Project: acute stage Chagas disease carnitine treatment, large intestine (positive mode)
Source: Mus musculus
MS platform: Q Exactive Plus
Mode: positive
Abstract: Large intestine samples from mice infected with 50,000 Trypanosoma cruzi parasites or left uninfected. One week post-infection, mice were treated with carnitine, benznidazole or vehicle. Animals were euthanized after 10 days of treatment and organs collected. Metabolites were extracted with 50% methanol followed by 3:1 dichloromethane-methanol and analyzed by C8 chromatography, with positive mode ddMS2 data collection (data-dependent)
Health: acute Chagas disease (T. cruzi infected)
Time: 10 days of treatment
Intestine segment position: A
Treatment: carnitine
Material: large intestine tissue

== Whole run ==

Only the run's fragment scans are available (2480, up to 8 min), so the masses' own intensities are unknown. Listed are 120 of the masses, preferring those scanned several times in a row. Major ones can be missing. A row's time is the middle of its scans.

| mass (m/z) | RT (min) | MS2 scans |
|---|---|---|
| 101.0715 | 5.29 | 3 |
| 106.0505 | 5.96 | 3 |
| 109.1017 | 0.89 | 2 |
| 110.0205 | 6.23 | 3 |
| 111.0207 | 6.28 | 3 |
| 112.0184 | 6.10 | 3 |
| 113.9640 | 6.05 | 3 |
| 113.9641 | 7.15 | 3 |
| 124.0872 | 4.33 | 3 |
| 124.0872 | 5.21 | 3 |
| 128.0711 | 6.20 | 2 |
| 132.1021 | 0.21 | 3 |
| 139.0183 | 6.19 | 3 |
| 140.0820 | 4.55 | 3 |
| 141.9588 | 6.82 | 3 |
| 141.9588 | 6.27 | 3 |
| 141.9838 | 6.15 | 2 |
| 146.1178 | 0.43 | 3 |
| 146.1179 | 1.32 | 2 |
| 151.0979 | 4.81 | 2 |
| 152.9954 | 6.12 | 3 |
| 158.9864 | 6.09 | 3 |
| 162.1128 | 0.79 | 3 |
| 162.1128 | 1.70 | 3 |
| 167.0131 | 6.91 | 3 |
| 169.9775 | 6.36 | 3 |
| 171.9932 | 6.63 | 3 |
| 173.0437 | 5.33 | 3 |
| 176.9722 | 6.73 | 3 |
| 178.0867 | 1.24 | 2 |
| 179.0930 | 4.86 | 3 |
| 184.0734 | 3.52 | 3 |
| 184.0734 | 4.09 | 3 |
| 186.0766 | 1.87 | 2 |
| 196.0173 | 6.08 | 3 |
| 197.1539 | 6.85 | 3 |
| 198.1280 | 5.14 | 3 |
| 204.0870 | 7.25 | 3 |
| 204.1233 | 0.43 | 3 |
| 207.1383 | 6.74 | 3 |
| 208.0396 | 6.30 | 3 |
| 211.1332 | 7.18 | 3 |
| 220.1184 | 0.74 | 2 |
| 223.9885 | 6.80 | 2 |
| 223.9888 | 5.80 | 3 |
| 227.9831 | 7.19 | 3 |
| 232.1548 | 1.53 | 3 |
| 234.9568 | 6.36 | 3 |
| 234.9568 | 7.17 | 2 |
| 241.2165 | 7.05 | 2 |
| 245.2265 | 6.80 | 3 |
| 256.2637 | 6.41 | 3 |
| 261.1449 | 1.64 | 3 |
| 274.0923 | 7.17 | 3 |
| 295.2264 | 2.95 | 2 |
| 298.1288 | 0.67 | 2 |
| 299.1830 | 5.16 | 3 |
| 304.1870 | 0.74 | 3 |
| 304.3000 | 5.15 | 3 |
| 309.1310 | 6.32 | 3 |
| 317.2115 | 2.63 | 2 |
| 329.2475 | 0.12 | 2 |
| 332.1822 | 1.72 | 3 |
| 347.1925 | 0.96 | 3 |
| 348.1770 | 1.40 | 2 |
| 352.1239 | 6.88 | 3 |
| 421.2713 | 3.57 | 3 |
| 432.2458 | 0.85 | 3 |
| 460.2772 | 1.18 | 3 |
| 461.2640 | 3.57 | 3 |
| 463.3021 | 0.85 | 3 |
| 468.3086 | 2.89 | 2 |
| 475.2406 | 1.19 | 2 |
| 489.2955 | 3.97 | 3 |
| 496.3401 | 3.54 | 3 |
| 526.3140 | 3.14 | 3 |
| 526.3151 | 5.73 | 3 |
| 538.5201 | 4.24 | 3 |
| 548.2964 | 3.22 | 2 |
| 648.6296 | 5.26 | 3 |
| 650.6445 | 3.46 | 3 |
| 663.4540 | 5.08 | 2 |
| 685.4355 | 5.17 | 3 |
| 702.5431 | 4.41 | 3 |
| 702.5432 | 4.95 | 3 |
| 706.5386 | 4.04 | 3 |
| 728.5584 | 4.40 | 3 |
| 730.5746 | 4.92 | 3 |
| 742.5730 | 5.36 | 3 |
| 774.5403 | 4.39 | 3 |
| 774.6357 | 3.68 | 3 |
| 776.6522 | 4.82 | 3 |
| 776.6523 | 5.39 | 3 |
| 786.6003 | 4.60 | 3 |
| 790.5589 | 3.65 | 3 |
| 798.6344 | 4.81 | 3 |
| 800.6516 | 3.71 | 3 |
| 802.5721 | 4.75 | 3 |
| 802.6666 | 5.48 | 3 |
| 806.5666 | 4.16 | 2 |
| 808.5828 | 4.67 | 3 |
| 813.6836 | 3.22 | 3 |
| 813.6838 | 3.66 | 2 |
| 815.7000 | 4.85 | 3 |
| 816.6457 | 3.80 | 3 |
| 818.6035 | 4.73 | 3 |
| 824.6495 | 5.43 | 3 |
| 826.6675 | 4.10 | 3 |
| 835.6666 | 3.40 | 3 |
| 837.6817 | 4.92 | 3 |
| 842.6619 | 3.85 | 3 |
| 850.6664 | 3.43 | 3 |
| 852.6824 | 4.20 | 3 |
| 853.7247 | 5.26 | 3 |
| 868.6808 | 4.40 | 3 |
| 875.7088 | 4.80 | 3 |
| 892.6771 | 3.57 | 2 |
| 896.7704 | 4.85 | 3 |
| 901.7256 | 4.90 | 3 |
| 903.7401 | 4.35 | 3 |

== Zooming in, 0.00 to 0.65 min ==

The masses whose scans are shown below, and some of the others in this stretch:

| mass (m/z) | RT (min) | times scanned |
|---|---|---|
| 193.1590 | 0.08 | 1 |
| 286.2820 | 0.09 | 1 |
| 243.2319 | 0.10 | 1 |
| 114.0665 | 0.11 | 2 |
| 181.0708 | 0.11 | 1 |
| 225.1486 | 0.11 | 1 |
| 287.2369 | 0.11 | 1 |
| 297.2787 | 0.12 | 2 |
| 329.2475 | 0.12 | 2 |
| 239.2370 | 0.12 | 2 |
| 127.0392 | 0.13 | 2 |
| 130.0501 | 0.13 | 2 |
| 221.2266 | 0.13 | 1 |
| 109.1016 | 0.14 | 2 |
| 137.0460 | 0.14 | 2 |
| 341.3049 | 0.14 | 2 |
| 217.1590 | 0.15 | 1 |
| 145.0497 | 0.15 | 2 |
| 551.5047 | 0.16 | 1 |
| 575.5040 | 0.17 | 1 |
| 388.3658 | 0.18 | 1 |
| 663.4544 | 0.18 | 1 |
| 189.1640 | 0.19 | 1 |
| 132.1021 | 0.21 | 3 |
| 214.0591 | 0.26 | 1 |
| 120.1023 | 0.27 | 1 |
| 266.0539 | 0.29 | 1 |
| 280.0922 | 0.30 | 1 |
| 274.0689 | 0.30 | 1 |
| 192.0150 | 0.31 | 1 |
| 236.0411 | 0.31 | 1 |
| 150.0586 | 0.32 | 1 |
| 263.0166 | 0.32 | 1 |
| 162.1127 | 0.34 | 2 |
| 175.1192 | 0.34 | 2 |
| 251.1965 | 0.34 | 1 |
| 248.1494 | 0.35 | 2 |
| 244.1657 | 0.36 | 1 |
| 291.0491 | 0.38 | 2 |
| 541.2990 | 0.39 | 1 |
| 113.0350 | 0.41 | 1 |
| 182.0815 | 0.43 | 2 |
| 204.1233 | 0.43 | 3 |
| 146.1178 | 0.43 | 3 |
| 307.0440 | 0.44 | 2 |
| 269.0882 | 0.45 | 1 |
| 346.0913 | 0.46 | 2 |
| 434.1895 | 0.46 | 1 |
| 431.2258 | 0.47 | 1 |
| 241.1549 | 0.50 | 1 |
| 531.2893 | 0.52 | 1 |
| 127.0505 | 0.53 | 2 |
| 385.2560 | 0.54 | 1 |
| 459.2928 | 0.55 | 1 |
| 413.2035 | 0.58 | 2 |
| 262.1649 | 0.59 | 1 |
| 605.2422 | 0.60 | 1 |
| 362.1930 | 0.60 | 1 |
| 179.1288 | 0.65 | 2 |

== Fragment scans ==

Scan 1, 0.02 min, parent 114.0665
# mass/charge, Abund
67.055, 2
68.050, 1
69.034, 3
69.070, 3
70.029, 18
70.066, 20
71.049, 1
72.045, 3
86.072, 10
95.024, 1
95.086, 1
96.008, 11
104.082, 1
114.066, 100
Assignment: C4H8N3O+; most likely C4H7N3O as [M+H]+. No structure assigned.

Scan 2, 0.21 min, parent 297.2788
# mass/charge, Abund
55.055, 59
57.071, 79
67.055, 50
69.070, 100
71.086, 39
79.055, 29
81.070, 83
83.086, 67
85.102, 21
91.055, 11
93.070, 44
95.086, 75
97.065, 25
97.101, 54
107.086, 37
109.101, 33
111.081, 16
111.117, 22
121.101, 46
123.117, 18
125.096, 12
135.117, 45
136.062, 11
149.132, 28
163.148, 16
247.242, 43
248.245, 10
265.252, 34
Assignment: Tentatively the lipid FA 18:1 methyl ester (C19H36O2, [M+H]+). Estimated probability 0.65.
Assigned peaks:
  247.242: C18H31+
  163.148: C12H19+
  149.132: C11H17+
  135.117: C10H15+
  125.096: C8H13O+
  123.117: C9H15+
  121.101: C9H13+
  111.117: C8H15+
  111.081: C7H11O+
  109.101: C8H13+
  107.086: C8H11+
  97.101: C7H13+
  97.065: C6H9O+
  95.086: C7H11+
  93.070: C7H9+
  91.055: C7H7+
  85.102: C6H13+
  83.086: C6H11+
  81.070: C6H9+
  79.055: C6H7+
  71.086: C5H11+
  69.070: C5H9+
  67.055: C5H7+
  57.071: C4H9+
  55.055: C4H7+

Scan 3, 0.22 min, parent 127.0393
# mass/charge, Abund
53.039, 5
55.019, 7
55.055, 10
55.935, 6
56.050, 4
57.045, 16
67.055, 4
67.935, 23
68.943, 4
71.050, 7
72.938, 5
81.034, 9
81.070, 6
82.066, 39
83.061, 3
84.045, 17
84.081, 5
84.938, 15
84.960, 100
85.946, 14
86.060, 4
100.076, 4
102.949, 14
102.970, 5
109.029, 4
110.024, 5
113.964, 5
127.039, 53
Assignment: Composition C6H7O3+; not identified further. This scan alone may not settle the call. Much of the strong signal is not assigned to this ion.

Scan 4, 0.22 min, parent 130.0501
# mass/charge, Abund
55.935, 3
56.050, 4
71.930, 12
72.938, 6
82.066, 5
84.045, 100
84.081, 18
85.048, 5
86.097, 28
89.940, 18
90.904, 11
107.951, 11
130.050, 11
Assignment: [M+H]+ of C5H7NO3; probably Pyroglutamic acid, O=C1CCC(C(=O)O)N1 or a near isomer. Estimated probability 0.77. Likely class: Carboxylic acids and derivatives.
Structure candidates for C5H7NO3 [M+H]+, most likely first:
  Pyroglutamic acid, O=C1CCC(C(=O)O)N1 (39%)
  4-hydroxy-2,3-dihydro-1H-pyrrole-2-carboxylic acid, O=C(O)C1CC(O)=CN1 (3%)
  something else (58%)
Assigned peaks:
  130.050: precursor
  84.045: C4H6NO+ (CH2O2 lost)
  56.050: C3H6N+ (C2H2O3 lost)

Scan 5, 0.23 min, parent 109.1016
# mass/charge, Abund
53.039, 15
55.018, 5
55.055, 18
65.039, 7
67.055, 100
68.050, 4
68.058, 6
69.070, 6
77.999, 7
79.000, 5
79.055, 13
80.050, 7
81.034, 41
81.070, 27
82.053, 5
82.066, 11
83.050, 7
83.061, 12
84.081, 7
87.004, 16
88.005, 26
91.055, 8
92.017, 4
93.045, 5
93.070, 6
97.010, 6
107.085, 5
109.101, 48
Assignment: Composition C8H13+; not identified further. This scan alone may not settle the call. Estimated probability 0.98.
Assigned peaks:
  109.101: precursor
  93.070: C7H9+ (CH4 lost)
  81.070: C6H9+ (C2H4 lost)
  79.055: C6H7+ (C2H6 lost)
  69.070: C5H9+ (C3H4 lost)
  67.055: C5H7+ (C3H6 lost)
  65.039: C5H5+ (C3H8 lost)
  55.055: C4H7+ (C4H6 lost)
  53.039: C4H5+ (C4H8 lost)

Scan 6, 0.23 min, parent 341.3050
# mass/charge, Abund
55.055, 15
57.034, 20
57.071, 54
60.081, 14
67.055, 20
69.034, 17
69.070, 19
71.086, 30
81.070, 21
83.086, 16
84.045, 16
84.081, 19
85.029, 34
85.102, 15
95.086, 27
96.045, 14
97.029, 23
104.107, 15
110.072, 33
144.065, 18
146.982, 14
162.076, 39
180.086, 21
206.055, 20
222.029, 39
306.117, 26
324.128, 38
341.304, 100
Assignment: Small ions: 110.072 C5H8N3+, 104.107 C5H14NO+, 97.029 C5H5O2+, 96.045 C5H6NO+, 95.086 C7H11+, 85.102 C6H13+, 85.029 C4H5O2+, 84.081 C5H10N+, 84.045 C4H6NO+, 83.086 C6H11+, 81.070 C6H9+, 71.086 C5H11+, 69.070 C5H9+, 69.034 C4H5O+, 67.055 C5H7+, 60.081 C3H10N+, 57.071 C4H9+, 57.034 C3H5O+, 55.055 C4H7+.

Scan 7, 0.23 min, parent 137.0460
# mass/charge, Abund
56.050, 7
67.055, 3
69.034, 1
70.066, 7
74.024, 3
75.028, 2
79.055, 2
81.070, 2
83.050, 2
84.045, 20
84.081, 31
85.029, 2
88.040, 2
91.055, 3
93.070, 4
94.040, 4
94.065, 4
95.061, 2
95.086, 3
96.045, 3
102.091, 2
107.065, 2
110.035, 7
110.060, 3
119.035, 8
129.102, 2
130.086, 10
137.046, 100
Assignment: Composition C5H5N4O+; not identified further.

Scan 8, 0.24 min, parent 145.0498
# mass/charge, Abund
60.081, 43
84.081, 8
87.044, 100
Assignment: Composition C6H9O4+; not identified further. This scan alone may not settle the call. Estimated probability 0.92.
Assigned peaks:
  87.044: C4H7O2+ (C2H2O2 lost)

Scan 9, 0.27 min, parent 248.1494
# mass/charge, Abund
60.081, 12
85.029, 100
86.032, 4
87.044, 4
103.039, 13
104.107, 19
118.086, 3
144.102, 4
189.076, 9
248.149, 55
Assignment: Composition C11H22NO5+; not identified further. Estimated probability 1.00. Likely class: Fatty Acyls.
Assigned peaks:
  248.149: precursor
  189.076: C8H13O5+ (C3H9N lost)
  104.107: C5H14NO+
  103.039: C4H7O3+
  87.044: C4H7O2+
  85.029: C4H5O2+
  60.081: C3H10N+

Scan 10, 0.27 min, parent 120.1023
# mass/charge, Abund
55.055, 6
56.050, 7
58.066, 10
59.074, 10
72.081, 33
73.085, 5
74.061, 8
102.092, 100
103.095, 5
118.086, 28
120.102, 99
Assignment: Composition C5H14NO2+; not identified further. Estimated probability 0.98.
Assigned peaks:
  120.102: precursor
  102.092: C5H12NO+ (H2O lost)
  74.061: C3H8NO+ (C2H6O lost)
  72.081: C4H10N+ (CH4O2 lost)
  58.066: C3H8N+ (C2H6O2 lost)
  56.050: C3H6N+
  55.055: C4H7+

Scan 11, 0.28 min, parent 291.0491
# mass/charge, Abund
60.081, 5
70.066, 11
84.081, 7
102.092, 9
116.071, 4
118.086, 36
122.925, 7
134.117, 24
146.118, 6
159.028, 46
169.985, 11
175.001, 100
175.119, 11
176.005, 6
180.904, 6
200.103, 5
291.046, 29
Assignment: Small ions: 84.081 C5H10N+, 70.066 C4H8N+, 60.081 C3H10N+. Tentative formulas, best first: C8H12N4O6P+ 0.12.

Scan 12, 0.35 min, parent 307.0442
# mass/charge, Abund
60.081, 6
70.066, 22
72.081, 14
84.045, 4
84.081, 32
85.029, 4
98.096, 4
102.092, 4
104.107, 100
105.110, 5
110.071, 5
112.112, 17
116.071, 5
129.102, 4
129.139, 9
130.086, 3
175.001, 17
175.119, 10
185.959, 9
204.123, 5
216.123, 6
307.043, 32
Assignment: Losses from the precursor: C5H8O4 to 175.001. Small ions: 116.071 C5H10NO2+, 110.071 C5H8N3+, 104.107 C5H14NO+, 84.081 C5H10N+, 72.081 C4H10N+, 70.066 C4H8N+, 60.081 C3H10N+.

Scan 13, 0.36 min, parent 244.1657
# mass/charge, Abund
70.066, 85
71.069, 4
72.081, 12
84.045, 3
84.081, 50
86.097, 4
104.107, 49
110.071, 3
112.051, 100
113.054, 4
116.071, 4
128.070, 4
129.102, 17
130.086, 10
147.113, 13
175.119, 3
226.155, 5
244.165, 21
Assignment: Composition C11H22N3O3+; not identified further. Estimated probability 1.00. Likely class: Carboxylic acids and derivatives.
Assigned peaks:
  244.165: precursor
  226.155: C11H20N3O2+ (H2O lost)
  147.113: C6H15N2O2+ (C5H7NO lost)
  130.086: C6H12NO2+
  129.102: C6H13N2O+
  112.051: C4H6N3O+
  104.107: C5H14NO+
  86.097: C5H12N+
  84.081: C5H10N+
  72.081: C4H10N+
  70.066: C4H8N+

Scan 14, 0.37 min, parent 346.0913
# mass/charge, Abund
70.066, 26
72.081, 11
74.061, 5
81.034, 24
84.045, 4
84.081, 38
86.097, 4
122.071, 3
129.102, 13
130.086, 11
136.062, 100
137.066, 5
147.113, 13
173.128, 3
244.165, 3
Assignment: C11H17N5O6P+; most likely C11H16N5O6P as [M+H]+. No structure assigned. This scan alone may not settle the call. Estimated probability 0.90.
Structure candidates for C11H16N5O6P [M+H]+, most likely first:
  COP(=O)(O)OCC1OC(n2cnc3c(N)ncnc32)CC1O (12%)
  COC1CC(n2cnc3c(N)ncnc32)OC1COP(=O)(O)O (12%)
  something else (76%)
Assigned peaks:
  130.086: C6H12NO2+
  129.102: C6H13N2O+
  84.081: C5H10N+
  84.045: C4H6NO+
  81.034: C5H5O+
  74.061: C3H8NO+
  72.081: C4H10N+
  70.066: C4H8N+

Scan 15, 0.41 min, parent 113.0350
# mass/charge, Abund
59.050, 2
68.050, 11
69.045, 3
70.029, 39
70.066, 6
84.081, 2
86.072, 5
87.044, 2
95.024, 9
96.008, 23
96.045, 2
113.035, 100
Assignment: Tentatively Uracil, O=c1cc[nH]c(=O)[nH]1 or a related isomer (C4H4N2O2, [M+H]+). Estimated probability 0.61.
Structure candidates for C4H4N2O2 [M+H]+, most likely first:
  Uracil, O=c1cc[nH]c(=O)[nH]1 (38%)
  something else (62%)
Assigned peaks:
  113.035: precursor
  96.008: C4H2NO2+ (NH3 lost)
  95.024: C4H3N2O+ (H2O lost)
  70.029: C3H4NO+ (HNCO lost)
  69.045: C3H5N2+ (CO2 lost)

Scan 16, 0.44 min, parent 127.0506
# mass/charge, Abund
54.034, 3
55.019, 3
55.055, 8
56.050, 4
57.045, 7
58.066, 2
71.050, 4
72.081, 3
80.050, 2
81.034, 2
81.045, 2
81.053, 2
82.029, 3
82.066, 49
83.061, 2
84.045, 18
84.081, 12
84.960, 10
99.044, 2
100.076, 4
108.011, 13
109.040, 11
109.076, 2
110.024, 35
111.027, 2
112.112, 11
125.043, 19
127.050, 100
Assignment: Composition C5H7N2O2+; not identified further. This scan alone may not settle the call.

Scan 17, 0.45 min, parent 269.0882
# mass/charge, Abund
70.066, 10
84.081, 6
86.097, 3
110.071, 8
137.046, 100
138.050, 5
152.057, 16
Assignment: Tentatively Inosine, O=c1nc[nH]c2c1ncn2C1OC(CO)C(O)C1O (C10H12N4O5, [M+H]+). Estimated probability 0.69. Likely class: Purine nucleosides.
Structure candidates for C10H12N4O5 [M+H]+, most likely first:
  Inosine, O=c1nc[nH]c2c1ncn2C1OC(CO)C(O)C1O (69%)
  Allopurinol riboside, OCC1OC(n2ncc3c(O)ncnc32)C(O)C1O (4%)
  something else (27%)
Assigned peaks:
  152.057: C4H10NO5+
  137.046: C5H5N4O+
  110.071: C5H8N3+
  84.081: C5H10N+
  70.066: C4H8N+

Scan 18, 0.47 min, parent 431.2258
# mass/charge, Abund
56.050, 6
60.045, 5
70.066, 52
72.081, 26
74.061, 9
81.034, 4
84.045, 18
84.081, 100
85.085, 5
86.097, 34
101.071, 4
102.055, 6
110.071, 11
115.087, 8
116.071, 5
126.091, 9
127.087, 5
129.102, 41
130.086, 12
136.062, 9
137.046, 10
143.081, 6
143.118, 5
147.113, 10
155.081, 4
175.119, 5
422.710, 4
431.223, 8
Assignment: Small ions: 147.113 C6H15N2O2+, 143.081 C6H11N2O2+, 116.071 C5H10NO2+, 115.087 C5H11N2O+, 110.071 C5H8N3+, 102.055 C4H8NO2+, 86.097 C5H12N+, 84.081 C5H10N+, 84.045 C4H6NO+, 74.061 C3H8NO+, 72.081 C4H10N+, 70.066 C4H8N+, 60.045 C2H6NO+, 56.050 C3H6N+.

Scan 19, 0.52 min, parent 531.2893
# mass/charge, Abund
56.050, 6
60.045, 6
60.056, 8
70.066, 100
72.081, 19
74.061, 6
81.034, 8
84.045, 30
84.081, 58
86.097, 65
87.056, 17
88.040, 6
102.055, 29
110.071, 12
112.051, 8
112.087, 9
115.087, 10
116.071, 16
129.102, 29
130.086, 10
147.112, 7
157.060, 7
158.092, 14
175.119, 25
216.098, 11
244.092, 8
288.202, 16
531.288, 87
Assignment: C21H39N8O8+; most likely C21H38N8O8 as [M+H]+. No structure assigned. Estimated probability 0.97. Likely class: Polypeptides.
Structure candidates for C21H38N8O8 [M+H]+, most likely first:
  CC(C)CC(NC(=O)C(CCC(=O)O)NC(=O)C(N)CC(N)=O)C(=O)NC(CCCNC(=N)N)C(=O)O (in silico) (15%)
  CCC(C)C(NC(=O)C(CCC(=O)O)NC(=O)C(N)CC(N)=O)C(=O)NC(CCCNC(=N)N)C(=O)O (in silico) (5%)
  something else (80%)
Assigned peaks:
  531.288: precursor
  216.098: C8H14N3O4+
  175.119: C6H15N4O2+
  158.092: C6H12N3O2+
  157.060: C6H9N2O3+
  147.112: C6H15N2O2+
  130.086: C6H12NO2+
  129.102: C6H13N2O+
  116.071: C5H10NO2+
  115.087: C5H11N2O+
  112.087: C5H10N3+
  112.051: C4H6N3O+
  110.071: C5H8N3+
  102.055: C4H8NO2+
  88.040: C3H6NO2+
  87.056: C3H7N2O+
  86.097: C5H12N+
  84.081: C5H10N+
  84.045: C4H6NO+
  81.034: C5H5O+
  74.061: C3H8NO+
  72.081: C4H10N+
  70.066: C4H8N+
  60.045: C2H6NO+
  56.050: C3H6N+

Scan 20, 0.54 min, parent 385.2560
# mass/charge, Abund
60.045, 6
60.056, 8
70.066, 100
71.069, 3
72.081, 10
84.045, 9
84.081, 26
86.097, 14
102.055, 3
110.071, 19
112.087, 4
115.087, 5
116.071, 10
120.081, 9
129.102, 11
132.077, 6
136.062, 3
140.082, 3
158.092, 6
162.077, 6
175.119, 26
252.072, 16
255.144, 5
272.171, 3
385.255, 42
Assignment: Level 3: C17H32N6O4 | [M+H]+ | C(CN=C(N)N)CC(NC(=O)C1CCCN1C(=O)C(N)C(C)CC)C(=O)O or isomer.
Assigned peaks:
  385.255: precursor
  272.171: C11H22N5O3+
  175.119: C6H15N4O2+
  158.092: C6H12N3O2+
  140.082: C6H10N3O+
  116.071: C5H10NO2+
  115.087: C5H11N2O+
  112.087: C5H10N3+
  110.071: C5H8N3+
  86.097: C5H12N+
  84.081: C5H10N+
  84.045: C4H6NO+
  72.081: C4H10N+
  70.066: C4H8N+

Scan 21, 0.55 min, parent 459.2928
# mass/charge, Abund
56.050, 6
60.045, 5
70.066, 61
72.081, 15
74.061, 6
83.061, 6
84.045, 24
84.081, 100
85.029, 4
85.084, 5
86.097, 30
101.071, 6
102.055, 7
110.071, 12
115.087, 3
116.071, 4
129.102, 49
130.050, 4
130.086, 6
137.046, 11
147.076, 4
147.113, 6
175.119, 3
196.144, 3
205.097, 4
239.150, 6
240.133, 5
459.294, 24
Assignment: C20H39N6O6+; most likely C20H38N6O6 as [M+H]+. No structure assigned. Estimated probability 0.96.
Structure candidates for C20H38N6O6 [M+H]+, most likely first:
  CC(C)CC(NC(=O)C(CCC(N)=O)NC(=O)C(N)CCCCN)C(=O)NC(C)C(=O)O (in silico) (11%)
  CCC(C)C(NC(=O)C(CCC(N)=O)NC(=O)C(N)CCCCN)C(=O)NC(C)C(=O)O (in silico) (4%)
  something else (85%)
Assigned peaks:
  459.294: precursor
  147.113: C6H15N2O2+
  130.086: C6H12NO2+
  130.050: C5H8NO3+
  129.102: C6H13N2O+
  110.071: C5H8N3+
  102.055: C4H8NO2+
  101.071: C4H9N2O+
  86.097: C5H12N+
  85.029: C4H5O2+
  84.081: C5H10N+
  84.045: C4H6NO+
  83.061: C4H7N2+
  74.061: C3H8NO+
  72.081: C4H10N+
  70.066: C4H8N+
  60.045: C2H6NO+
  56.050: C3H6N+

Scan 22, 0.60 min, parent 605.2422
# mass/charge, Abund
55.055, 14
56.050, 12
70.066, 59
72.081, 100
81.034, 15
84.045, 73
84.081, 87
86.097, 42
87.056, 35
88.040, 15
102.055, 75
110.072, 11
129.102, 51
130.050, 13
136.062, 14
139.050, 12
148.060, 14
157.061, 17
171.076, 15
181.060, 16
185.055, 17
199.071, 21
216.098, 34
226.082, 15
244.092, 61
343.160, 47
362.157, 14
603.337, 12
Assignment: C23H37N6O13+; most likely C23H36N6O13 as [M+H]+. No structure assigned. Estimated probability 0.96.
Structure candidates for C23H36N6O13 [M+H]+, most likely first:
  CC(C)C(NC(=O)C(CCC(=O)O)NC(=O)C(N)CC(N)=O)C(=O)NC(CC(=O)O)C(=O)NC(CCC(=O)O)C(=O)O (in silico) (17%)
  CC(C)C(NC(=O)C(CCC(=O)O)NC(=O)C(N)CC(N)=O)C(=O)NC(CCC(=O)O)C(=O)NC(CC(=O)O)C(=O)O (in silico) (4%)
  something else (79%)
Assigned peaks:
  362.157: C14H24N3O8+
  244.092: C9H14N3O5+
  226.082: C9H12N3O4+
  216.098: C8H14N3O4+
  199.071: C8H11N2O4+
  185.055: C7H9N2O4+
  171.076: C7H11N2O3+
  157.061: C6H9N2O3+
  148.060: C5H10NO4+
  139.050: C6H7N2O2+
  136.062: C5H6N5+
  130.050: C5H8NO3+
  129.102: C6H13N2O+
  110.072: C5H8N3+
  102.055: C4H8NO2+
  88.040: C3H6NO2+
  87.056: C3H7N2O+
  86.097: C5H12N+
  84.081: C5H10N+
  84.045: C4H6NO+
  81.034: C5H5O+
  72.081: C4H10N+
  70.066: C4H8N+
  56.050: C3H6N+
  55.055: C4H7+

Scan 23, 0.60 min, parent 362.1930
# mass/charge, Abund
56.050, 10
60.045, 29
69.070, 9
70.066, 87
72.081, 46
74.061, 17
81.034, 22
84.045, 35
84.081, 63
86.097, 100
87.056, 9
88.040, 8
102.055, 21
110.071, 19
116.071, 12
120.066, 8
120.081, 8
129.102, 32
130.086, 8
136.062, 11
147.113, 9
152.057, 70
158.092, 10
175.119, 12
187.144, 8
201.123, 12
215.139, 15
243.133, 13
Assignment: C15H28N3O7+; most likely C15H27N3O7 as [M+H]+. No structure assigned. Estimated probability 0.87.
Assigned peaks:
  243.133: C11H19N2O4+
  215.139: C10H19N2O3+
  201.123: C9H17N2O3+
  187.144: C9H19N2O2+
  158.092: C6H12N3O2+
  152.057: C4H10NO5+
  147.113: C6H15N2O2+
  136.062: C4H10NO4+
  130.086: C6H12NO2+
  129.102: C6H13N2O+
  120.081: C8H10N+
  120.066: C4H10NO3+
  116.071: C5H10NO2+
  110.071: C5H8N3+
  102.055: C4H8NO2+
  88.040: C3H6NO2+
  87.056: C3H7N2O+
  86.097: C5H12N+
  84.081: C5H10N+
  84.045: C4H6NO+
  81.034: C5H5O+
  74.061: C3H8NO+
  72.081: C4H10N+
  70.066: C4H8N+
  69.070: C5H9+
  60.045: C2H6NO+
  56.050: C3H6N+

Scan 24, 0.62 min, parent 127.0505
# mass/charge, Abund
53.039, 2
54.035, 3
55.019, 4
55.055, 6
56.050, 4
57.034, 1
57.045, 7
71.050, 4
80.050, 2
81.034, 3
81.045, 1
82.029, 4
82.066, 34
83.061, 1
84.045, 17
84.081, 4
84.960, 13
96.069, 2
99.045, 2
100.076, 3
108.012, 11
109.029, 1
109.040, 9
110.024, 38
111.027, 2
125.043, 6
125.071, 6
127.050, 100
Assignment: C5H7N2O2+; most likely C5H6N2O2 as [M+H]+. No structure assigned. Estimated probability 0.96.
Structure candidates for C5H6N2O2 [M+H]+, most likely first:
  Thymine, Cc1cnc(O)nc1O (42%)
  6-methyl-1H-pyrimidine-2,4-dione, Cc1cc(=O)[nH]c(=O)[nH]1 (6%)
  something else (52%)
Assigned peaks:
  127.050: precursor
  110.024: C5H4NO2+ (NH3 lost)
  109.040: C5H5N2O+ (H2O lost)
  84.045: C4H6NO+ (HNCO lost)
  82.029: C4H4NO+ (CH3NO lost)
  71.050: C4H7O+ (CN2O lost)
  57.045: C2H5N2+ (C3H2O2 lost)
  56.050: C3H6N+ (C2HNO2 lost)
  55.055: C4H7+ (CN2O2 lost)
  55.019: C3H3O+ (C2H4N2O lost)
  54.035: C3H4N+ (C2H3NO2 lost)
  53.039: C4H5+ (CH2N2O2 lost)

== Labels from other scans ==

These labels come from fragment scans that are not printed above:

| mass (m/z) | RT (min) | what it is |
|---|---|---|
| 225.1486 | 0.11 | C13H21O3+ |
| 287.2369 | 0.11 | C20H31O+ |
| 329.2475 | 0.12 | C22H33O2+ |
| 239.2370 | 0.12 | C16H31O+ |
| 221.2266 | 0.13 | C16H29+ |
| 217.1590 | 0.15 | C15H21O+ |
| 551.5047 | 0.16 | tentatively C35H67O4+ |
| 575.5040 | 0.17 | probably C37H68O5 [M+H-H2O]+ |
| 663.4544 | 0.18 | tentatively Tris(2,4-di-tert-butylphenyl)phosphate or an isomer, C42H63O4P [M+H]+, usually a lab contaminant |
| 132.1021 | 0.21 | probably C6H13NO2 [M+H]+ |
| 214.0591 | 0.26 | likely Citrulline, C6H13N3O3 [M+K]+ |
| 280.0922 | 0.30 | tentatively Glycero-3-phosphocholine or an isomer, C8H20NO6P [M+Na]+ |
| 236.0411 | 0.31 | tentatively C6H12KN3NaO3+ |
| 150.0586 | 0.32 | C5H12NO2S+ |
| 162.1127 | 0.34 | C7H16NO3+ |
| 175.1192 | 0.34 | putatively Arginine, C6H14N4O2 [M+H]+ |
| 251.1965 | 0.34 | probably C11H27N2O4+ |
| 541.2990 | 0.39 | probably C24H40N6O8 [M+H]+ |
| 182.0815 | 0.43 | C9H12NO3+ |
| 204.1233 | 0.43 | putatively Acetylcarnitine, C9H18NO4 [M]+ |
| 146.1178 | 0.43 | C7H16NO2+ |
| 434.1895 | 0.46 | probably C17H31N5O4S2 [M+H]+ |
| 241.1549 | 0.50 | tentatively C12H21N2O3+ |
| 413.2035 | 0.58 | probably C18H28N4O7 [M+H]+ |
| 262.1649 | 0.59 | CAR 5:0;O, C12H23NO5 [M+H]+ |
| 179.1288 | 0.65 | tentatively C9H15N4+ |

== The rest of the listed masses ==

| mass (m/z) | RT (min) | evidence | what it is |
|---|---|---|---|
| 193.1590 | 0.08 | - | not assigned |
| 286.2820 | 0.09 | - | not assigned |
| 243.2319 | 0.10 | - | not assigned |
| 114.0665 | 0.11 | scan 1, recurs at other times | probably C4H7N3O [M+H]+ (perhaps background, or a peak's tail) |
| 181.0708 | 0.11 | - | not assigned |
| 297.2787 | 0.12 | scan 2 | tentatively FA 18:1 methyl ester, C19H36O2 [M+H]+ |
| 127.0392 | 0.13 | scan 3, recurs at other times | probably C6H7O3+ (the spectrum may be mixed) (perhaps background, or a peak's tail) |
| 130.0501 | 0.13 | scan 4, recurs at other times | likely Pyroglutamic acid or an isomer, C5H7NO3 [M+H]+ (perhaps background, or a peak's tail) |
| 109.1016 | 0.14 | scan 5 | probably C8H13+ |
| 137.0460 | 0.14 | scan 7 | probably C5H5N4O+ |
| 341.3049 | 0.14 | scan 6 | not assigned |
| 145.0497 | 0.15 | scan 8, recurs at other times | probably C6H9O4+ (perhaps background, or a peak's tail) |
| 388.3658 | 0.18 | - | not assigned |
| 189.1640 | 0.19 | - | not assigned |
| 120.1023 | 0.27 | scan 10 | C5H14NO2+ |
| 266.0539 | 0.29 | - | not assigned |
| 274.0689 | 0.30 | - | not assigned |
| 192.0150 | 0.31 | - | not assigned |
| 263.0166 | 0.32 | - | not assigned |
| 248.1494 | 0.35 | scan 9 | C11H22NO5+ |
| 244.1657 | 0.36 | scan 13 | C11H22N3O3+ |
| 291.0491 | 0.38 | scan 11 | not assigned |
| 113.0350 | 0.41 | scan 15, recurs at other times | tentatively Uracil or an isomer, C4H4N2O2 [M+H]+ (perhaps background, or a peak's tail) |
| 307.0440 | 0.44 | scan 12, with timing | probably [M+K]+ of the molecule that gives 269.0882 (tentatively Inosine) |
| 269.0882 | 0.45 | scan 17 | tentatively Inosine, C10H12N4O5 [M+H]+ |
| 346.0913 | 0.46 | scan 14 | probably C11H16N5O6P [M+H]+ |
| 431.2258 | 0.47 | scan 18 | not assigned |
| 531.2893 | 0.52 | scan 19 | probably C21H38N8O8 [M+H]+ |
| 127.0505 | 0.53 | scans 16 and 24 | probably C5H6N2O2 [M+H]+ |
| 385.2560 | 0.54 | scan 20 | tentatively CCC(C)C(N)C(=O)N1CCCC1C(=O)NC(CCCN=C(N)N)C(=O)O or an isomer, C17H32N6O4 [M+H]+ |
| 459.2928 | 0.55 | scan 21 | probably C20H38N6O6 [M+H]+ |
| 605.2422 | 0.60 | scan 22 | probably C23H36N6O13 [M+H]+ |
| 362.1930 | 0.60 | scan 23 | probably C15H27N3O7 [M+H]+ |

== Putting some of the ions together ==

- At 0.45 min, 2 masses probably come from one molecule, tentatively Inosine (C10H12N4O5): 269.0882 [M+H]+ and 307.0440 [M+K]+.